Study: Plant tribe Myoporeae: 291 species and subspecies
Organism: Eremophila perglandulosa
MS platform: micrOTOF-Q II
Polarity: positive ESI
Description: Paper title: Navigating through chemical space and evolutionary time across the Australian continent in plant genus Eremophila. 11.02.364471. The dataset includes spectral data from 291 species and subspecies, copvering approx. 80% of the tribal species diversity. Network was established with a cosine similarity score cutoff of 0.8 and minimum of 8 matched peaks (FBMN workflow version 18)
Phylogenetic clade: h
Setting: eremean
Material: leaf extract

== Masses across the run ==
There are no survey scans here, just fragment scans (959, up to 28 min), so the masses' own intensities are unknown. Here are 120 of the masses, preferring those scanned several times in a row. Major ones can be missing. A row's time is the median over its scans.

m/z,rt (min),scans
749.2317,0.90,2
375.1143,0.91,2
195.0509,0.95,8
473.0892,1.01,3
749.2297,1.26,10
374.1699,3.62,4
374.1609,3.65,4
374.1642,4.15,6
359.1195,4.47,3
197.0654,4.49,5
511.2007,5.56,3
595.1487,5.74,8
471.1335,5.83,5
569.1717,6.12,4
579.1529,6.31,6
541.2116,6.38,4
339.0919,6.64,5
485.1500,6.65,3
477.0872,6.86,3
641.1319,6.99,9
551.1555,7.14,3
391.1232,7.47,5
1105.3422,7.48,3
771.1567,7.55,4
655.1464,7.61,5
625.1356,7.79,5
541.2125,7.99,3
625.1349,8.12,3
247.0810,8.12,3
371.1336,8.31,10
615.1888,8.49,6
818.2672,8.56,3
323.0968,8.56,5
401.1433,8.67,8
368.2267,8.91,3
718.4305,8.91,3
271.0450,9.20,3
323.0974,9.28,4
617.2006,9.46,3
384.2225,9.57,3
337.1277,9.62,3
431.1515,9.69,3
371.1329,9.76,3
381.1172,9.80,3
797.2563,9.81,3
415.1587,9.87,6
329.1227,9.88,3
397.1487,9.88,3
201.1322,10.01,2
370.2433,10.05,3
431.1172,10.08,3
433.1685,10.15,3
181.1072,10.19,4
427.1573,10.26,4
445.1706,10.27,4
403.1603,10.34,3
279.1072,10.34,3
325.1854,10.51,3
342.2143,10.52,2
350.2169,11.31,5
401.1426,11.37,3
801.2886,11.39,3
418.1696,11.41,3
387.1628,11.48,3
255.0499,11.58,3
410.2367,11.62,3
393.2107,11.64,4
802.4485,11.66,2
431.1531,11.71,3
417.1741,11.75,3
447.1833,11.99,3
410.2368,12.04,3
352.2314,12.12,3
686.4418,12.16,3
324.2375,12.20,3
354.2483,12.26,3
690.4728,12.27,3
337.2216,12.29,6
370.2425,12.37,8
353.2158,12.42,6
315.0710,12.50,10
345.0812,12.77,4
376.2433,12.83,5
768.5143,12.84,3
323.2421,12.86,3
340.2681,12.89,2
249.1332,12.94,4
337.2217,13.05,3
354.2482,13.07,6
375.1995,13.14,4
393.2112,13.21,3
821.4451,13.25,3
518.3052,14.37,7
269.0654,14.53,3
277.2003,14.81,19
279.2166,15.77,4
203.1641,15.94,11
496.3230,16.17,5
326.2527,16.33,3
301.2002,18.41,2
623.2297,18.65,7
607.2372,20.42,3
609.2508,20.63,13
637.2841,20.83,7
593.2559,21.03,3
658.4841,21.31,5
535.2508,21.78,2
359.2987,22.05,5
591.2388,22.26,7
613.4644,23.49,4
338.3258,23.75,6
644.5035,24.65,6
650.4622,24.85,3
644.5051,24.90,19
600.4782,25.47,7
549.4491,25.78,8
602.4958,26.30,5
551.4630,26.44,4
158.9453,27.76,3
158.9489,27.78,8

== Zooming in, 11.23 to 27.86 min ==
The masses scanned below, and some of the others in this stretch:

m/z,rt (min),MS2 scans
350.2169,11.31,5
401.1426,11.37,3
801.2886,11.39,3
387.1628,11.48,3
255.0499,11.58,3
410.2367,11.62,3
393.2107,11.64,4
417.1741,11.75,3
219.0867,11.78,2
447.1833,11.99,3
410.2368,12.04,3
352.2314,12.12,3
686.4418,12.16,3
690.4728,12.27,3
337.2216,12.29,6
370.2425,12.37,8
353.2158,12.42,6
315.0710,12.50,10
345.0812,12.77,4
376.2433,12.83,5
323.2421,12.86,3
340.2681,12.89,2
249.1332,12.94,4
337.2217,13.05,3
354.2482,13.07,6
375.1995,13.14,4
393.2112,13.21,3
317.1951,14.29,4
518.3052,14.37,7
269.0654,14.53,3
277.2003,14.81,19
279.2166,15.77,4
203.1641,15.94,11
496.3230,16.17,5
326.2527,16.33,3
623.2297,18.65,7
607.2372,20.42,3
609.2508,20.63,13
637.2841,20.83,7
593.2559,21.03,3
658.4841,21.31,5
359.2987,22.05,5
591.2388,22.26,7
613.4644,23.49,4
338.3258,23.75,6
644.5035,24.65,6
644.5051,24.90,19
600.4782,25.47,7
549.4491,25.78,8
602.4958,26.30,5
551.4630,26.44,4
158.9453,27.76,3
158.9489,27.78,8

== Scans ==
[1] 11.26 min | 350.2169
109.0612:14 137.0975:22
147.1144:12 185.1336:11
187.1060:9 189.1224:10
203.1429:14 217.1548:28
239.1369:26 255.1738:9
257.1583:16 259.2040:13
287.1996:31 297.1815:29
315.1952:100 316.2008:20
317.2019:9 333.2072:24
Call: Best ion formula, uncertain: C16H32NO7+. The call may need more than this one scan. Much of the strong signal is not assigned to this ion.

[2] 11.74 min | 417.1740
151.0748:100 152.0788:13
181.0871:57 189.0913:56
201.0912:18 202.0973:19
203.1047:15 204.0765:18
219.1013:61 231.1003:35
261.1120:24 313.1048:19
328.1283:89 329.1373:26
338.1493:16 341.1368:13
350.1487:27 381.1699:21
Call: Best ion formula, uncertain: C19H29O10+. The call may need more than this one scan. (p = 0.58).
Peak assignments:
313.1048 C18H17O5+
219.1013 C13H15O3+
203.1047 C13H15O2+
201.0912 C13H13O2+
189.0913 C12H13O2+
181.0871 C10H13O3+
151.0748 C9H11O2+

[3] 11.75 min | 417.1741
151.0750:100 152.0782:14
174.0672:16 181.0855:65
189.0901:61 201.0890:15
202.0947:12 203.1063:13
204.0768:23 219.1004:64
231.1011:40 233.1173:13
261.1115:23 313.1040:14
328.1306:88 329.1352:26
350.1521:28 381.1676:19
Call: Best ion formula, uncertain: C19H29O10+. The call may need more than this one scan. (p = 0.58).
Peak assignments:
313.1040 C18H17O5+
233.1173 C14H17O3+
219.1004 C13H15O3+
203.1063 C13H15O2+
201.0890 C13H13O2+
189.0901 C12H13O2+
181.0855 C10H13O3+
151.0750 C9H11O2+

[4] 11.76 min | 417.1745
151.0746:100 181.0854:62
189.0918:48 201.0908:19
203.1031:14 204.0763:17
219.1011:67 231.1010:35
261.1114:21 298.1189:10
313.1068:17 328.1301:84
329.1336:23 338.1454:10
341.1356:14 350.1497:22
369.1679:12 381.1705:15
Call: Best ion formula, uncertain: C19H29O10+. The call may need more than this one scan. (p = 0.61).
Peak assignments:
313.1068 C18H17O5+
219.1011 C13H15O3+
201.0908 C13H13O2+
189.0918 C12H13O2+
181.0854 C10H13O3+
151.0746 C9H11O2+

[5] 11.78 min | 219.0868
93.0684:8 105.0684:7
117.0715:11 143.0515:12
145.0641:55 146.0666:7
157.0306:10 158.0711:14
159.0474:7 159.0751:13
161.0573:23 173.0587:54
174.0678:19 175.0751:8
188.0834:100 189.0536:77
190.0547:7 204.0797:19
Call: Likely calcium adduct ion: CaC8H19O4+. (p = 0.66)

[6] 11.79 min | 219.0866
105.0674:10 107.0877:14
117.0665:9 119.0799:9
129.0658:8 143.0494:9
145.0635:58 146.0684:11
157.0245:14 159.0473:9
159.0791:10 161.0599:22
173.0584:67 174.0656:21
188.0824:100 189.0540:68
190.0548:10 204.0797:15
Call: Likely calcium adduct ion: CaC6H17N3O3+. (p = 0.70)

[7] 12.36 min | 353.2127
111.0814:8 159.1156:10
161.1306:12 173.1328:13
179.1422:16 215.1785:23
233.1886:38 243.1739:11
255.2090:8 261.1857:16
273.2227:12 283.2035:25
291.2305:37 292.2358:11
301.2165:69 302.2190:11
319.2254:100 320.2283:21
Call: Best ion formula, uncertain: C20H33O3S+. (p = 0.65).
Peak assignments:
319.2254 C20H31O3+ loss of H2S
291.2305 C19H31O2+ loss of CH2OS
283.2035 C20H27O+
255.2090 C19H27+
243.1739 C17H23O+
233.1886 C16H25O+
215.1785 C16H23+
179.1422 C12H19O+
173.1328 C13H17+
161.1306 C12H17+
159.1156 C12H15+
111.0814 C7H11O+

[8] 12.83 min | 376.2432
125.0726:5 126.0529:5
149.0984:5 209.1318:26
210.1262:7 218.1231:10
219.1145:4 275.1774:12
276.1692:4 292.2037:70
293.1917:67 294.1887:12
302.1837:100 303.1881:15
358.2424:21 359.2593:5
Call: Best ion formula, uncertain: C22H34NO4+. This scan alone may not settle the call. (p = 0.73).
Peak assignments:
293.1917 C21H25O+
292.2037 C21H26N+
275.1774 C21H23+

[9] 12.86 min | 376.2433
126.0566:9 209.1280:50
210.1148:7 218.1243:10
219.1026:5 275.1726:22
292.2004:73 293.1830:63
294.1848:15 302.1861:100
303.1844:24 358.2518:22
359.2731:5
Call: Best ion formula, uncertain: C22H34NO4+. This scan alone may not settle the call. (p = 0.60).
Peak assignments:
219.1026 C13H15O3+
126.0566 C6H8NO2+

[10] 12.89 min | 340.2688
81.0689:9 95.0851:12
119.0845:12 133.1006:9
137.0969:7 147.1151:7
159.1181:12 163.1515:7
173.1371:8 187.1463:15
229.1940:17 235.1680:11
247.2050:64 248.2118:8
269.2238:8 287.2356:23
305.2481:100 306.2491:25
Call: Best ion formula, uncertain: C16H38NO6+. The call may need more than this one scan. Much of the strong signal is not assigned to this ion.

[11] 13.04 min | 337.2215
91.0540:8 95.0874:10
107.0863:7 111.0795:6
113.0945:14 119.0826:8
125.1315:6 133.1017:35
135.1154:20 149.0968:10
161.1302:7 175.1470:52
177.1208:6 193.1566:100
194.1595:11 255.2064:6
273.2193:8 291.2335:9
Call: Best ion formula, uncertain: C17H29N4O3+. The call may need more than this one scan. (p = 0.57).
Peak assignments:
255.2064 C14H27N2O2+ loss of C3H2N2O
175.1470 C13H19+
161.1302 C7H17N2O2+
149.0968 C10H13O+
135.1154 C10H15+
133.1017 C10H13+
125.1315 C9H17+
119.0826 C4H11N2O2+
111.0795 C7H11O+
107.0863 C8H11+
91.0540 C7H7+

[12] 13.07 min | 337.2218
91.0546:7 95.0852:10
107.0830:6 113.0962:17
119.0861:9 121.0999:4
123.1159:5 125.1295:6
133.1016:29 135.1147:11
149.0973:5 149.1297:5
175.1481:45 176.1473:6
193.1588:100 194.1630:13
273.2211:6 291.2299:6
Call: Best ion formula, uncertain: C17H29N4O3+. The call may need more than this one scan. (p = 0.57).
Peak assignments:
193.1588 C13H21O+
175.1481 C13H19+
149.1297 C6H17N2O2+
149.0973 C10H13O+
133.1016 C10H13+
123.1159 C9H15+
121.0999 C9H13+
119.0861 C9H11+
113.0962 C7H13O+
107.0830 C3H11N2O2+
95.0852 C7H11+
91.0546 C7H7+

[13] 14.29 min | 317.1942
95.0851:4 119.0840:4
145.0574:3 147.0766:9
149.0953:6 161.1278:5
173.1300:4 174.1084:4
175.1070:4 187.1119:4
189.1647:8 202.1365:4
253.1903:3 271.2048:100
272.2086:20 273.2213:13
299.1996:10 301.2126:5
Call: Best ion formula, uncertain: C16H29O6+. The call may need more than this one scan. Much of the strong signal is not assigned to this ion.

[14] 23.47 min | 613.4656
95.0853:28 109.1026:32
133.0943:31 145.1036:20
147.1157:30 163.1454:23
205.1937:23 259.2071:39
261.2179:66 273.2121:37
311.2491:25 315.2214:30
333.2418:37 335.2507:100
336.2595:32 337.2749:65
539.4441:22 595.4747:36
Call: Best ion formula, uncertain: C35H65O8+. This scan alone may not settle the call.

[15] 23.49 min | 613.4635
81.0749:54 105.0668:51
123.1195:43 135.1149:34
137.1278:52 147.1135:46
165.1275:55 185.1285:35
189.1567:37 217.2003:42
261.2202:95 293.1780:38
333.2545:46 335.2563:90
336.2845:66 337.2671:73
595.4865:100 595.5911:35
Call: Best ion formula, uncertain: C35H65O8+. This scan alone may not settle the call.

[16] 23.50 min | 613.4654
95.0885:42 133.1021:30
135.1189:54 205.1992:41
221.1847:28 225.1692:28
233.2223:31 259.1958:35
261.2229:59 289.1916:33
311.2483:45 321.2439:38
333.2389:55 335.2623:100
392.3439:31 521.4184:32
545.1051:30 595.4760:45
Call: Best ion formula, uncertain: C35H65O8+.

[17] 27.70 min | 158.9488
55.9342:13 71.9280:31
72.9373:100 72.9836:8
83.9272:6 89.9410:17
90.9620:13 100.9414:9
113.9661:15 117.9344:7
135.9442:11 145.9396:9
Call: Reads as inorganic or metal-containing ion. (p = 0.80)

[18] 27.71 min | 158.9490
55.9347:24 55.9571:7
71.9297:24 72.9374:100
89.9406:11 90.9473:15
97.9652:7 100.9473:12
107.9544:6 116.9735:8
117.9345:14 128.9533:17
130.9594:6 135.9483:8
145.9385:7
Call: Reads as inorganic or metal-containing ion. (p = 0.80)

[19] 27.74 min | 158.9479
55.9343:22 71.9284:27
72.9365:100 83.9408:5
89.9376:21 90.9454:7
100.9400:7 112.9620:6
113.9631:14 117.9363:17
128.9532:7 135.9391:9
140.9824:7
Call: Reads as inorganic or metal-containing ion. (p = 0.80)

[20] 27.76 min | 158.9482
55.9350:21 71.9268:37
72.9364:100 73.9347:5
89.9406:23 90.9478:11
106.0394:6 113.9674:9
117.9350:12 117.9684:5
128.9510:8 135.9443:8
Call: Reads as inorganic or metal-containing ion. (p = 0.80)

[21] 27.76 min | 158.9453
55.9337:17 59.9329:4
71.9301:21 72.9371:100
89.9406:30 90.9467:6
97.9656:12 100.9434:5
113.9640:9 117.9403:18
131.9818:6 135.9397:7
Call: Reads as inorganic or metal-containing ion. (p = 0.80)

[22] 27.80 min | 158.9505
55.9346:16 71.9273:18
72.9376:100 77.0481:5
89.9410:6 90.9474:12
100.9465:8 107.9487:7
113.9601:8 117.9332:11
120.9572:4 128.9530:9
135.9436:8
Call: Reads as inorganic or metal-containing ion. (p = 0.80)

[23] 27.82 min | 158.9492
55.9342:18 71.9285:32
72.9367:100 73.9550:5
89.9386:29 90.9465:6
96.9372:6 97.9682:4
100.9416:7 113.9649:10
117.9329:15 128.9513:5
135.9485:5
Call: Reads as inorganic or metal-containing ion. (p = 0.80)

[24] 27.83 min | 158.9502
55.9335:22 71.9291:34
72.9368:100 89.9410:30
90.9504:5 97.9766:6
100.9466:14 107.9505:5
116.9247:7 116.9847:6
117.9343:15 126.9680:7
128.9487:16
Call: Reads as inorganic or metal-containing ion. (p = 0.80)

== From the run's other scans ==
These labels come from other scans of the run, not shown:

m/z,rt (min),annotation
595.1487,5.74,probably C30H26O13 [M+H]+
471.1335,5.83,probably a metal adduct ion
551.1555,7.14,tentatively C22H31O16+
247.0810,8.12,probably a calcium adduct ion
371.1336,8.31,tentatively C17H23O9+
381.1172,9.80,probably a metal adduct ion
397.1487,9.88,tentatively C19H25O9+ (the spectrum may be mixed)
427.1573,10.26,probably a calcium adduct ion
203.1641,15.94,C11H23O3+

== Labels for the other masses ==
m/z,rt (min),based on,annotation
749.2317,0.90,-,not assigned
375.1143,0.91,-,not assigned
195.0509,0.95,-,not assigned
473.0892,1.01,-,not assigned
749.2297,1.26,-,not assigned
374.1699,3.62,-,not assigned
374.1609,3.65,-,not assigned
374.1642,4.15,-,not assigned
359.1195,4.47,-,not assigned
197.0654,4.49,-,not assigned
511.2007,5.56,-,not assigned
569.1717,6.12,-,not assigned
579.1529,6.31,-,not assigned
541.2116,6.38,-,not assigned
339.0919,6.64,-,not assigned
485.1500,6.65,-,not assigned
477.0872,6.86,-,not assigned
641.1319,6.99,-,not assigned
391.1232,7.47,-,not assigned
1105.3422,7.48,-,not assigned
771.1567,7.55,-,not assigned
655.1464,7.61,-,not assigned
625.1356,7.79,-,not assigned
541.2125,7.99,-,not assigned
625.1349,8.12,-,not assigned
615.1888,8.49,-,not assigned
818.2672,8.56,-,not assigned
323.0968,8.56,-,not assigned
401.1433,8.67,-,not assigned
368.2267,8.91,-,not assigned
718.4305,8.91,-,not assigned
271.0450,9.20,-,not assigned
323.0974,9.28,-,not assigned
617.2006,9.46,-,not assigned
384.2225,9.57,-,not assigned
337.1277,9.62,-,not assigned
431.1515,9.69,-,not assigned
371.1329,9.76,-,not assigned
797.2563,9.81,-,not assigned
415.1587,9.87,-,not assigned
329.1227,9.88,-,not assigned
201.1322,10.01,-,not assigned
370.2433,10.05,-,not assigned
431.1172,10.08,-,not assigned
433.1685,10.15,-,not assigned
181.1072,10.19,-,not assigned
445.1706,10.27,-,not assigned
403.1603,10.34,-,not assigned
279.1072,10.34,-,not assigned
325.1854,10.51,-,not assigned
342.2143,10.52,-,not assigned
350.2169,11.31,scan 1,tentatively C16H32NO7+ (the spectrum may be mixed)
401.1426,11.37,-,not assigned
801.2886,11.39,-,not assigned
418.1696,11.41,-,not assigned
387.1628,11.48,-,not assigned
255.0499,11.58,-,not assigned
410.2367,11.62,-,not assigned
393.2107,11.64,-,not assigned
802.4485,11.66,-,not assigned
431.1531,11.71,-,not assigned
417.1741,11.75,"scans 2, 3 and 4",tentatively C19H29O10+
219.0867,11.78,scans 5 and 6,probably a calcium adduct ion
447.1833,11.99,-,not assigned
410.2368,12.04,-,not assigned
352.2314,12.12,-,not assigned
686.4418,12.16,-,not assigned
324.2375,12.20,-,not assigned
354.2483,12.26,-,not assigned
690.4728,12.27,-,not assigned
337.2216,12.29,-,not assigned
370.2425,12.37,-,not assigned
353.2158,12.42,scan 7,tentatively C20H33O3S+
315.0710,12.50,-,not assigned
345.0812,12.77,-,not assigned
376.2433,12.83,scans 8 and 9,tentatively C22H34NO4+
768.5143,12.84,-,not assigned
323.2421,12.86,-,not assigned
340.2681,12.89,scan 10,tentatively C16H38NO6+ (the spectrum may be mixed)
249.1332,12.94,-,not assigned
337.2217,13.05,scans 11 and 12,tentatively C17H29N4O3+
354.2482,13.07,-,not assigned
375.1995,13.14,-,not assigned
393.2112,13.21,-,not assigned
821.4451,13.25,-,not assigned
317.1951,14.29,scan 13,tentatively C16H29O6+ (the spectrum may be mixed)
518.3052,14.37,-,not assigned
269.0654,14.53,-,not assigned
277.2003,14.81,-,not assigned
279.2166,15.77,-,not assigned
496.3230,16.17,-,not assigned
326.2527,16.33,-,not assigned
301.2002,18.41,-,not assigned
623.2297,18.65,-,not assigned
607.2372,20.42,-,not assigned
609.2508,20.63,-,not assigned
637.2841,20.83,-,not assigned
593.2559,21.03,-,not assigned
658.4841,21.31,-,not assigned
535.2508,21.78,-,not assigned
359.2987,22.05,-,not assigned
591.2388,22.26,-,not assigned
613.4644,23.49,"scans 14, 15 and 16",tentatively C35H65O8+
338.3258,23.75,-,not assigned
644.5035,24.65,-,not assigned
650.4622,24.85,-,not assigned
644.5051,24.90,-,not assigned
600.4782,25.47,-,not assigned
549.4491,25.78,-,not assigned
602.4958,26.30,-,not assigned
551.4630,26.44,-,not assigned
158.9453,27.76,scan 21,probably an inorganic or metal-containing ion
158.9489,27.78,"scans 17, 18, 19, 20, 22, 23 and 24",probably an inorganic or metal-containing ion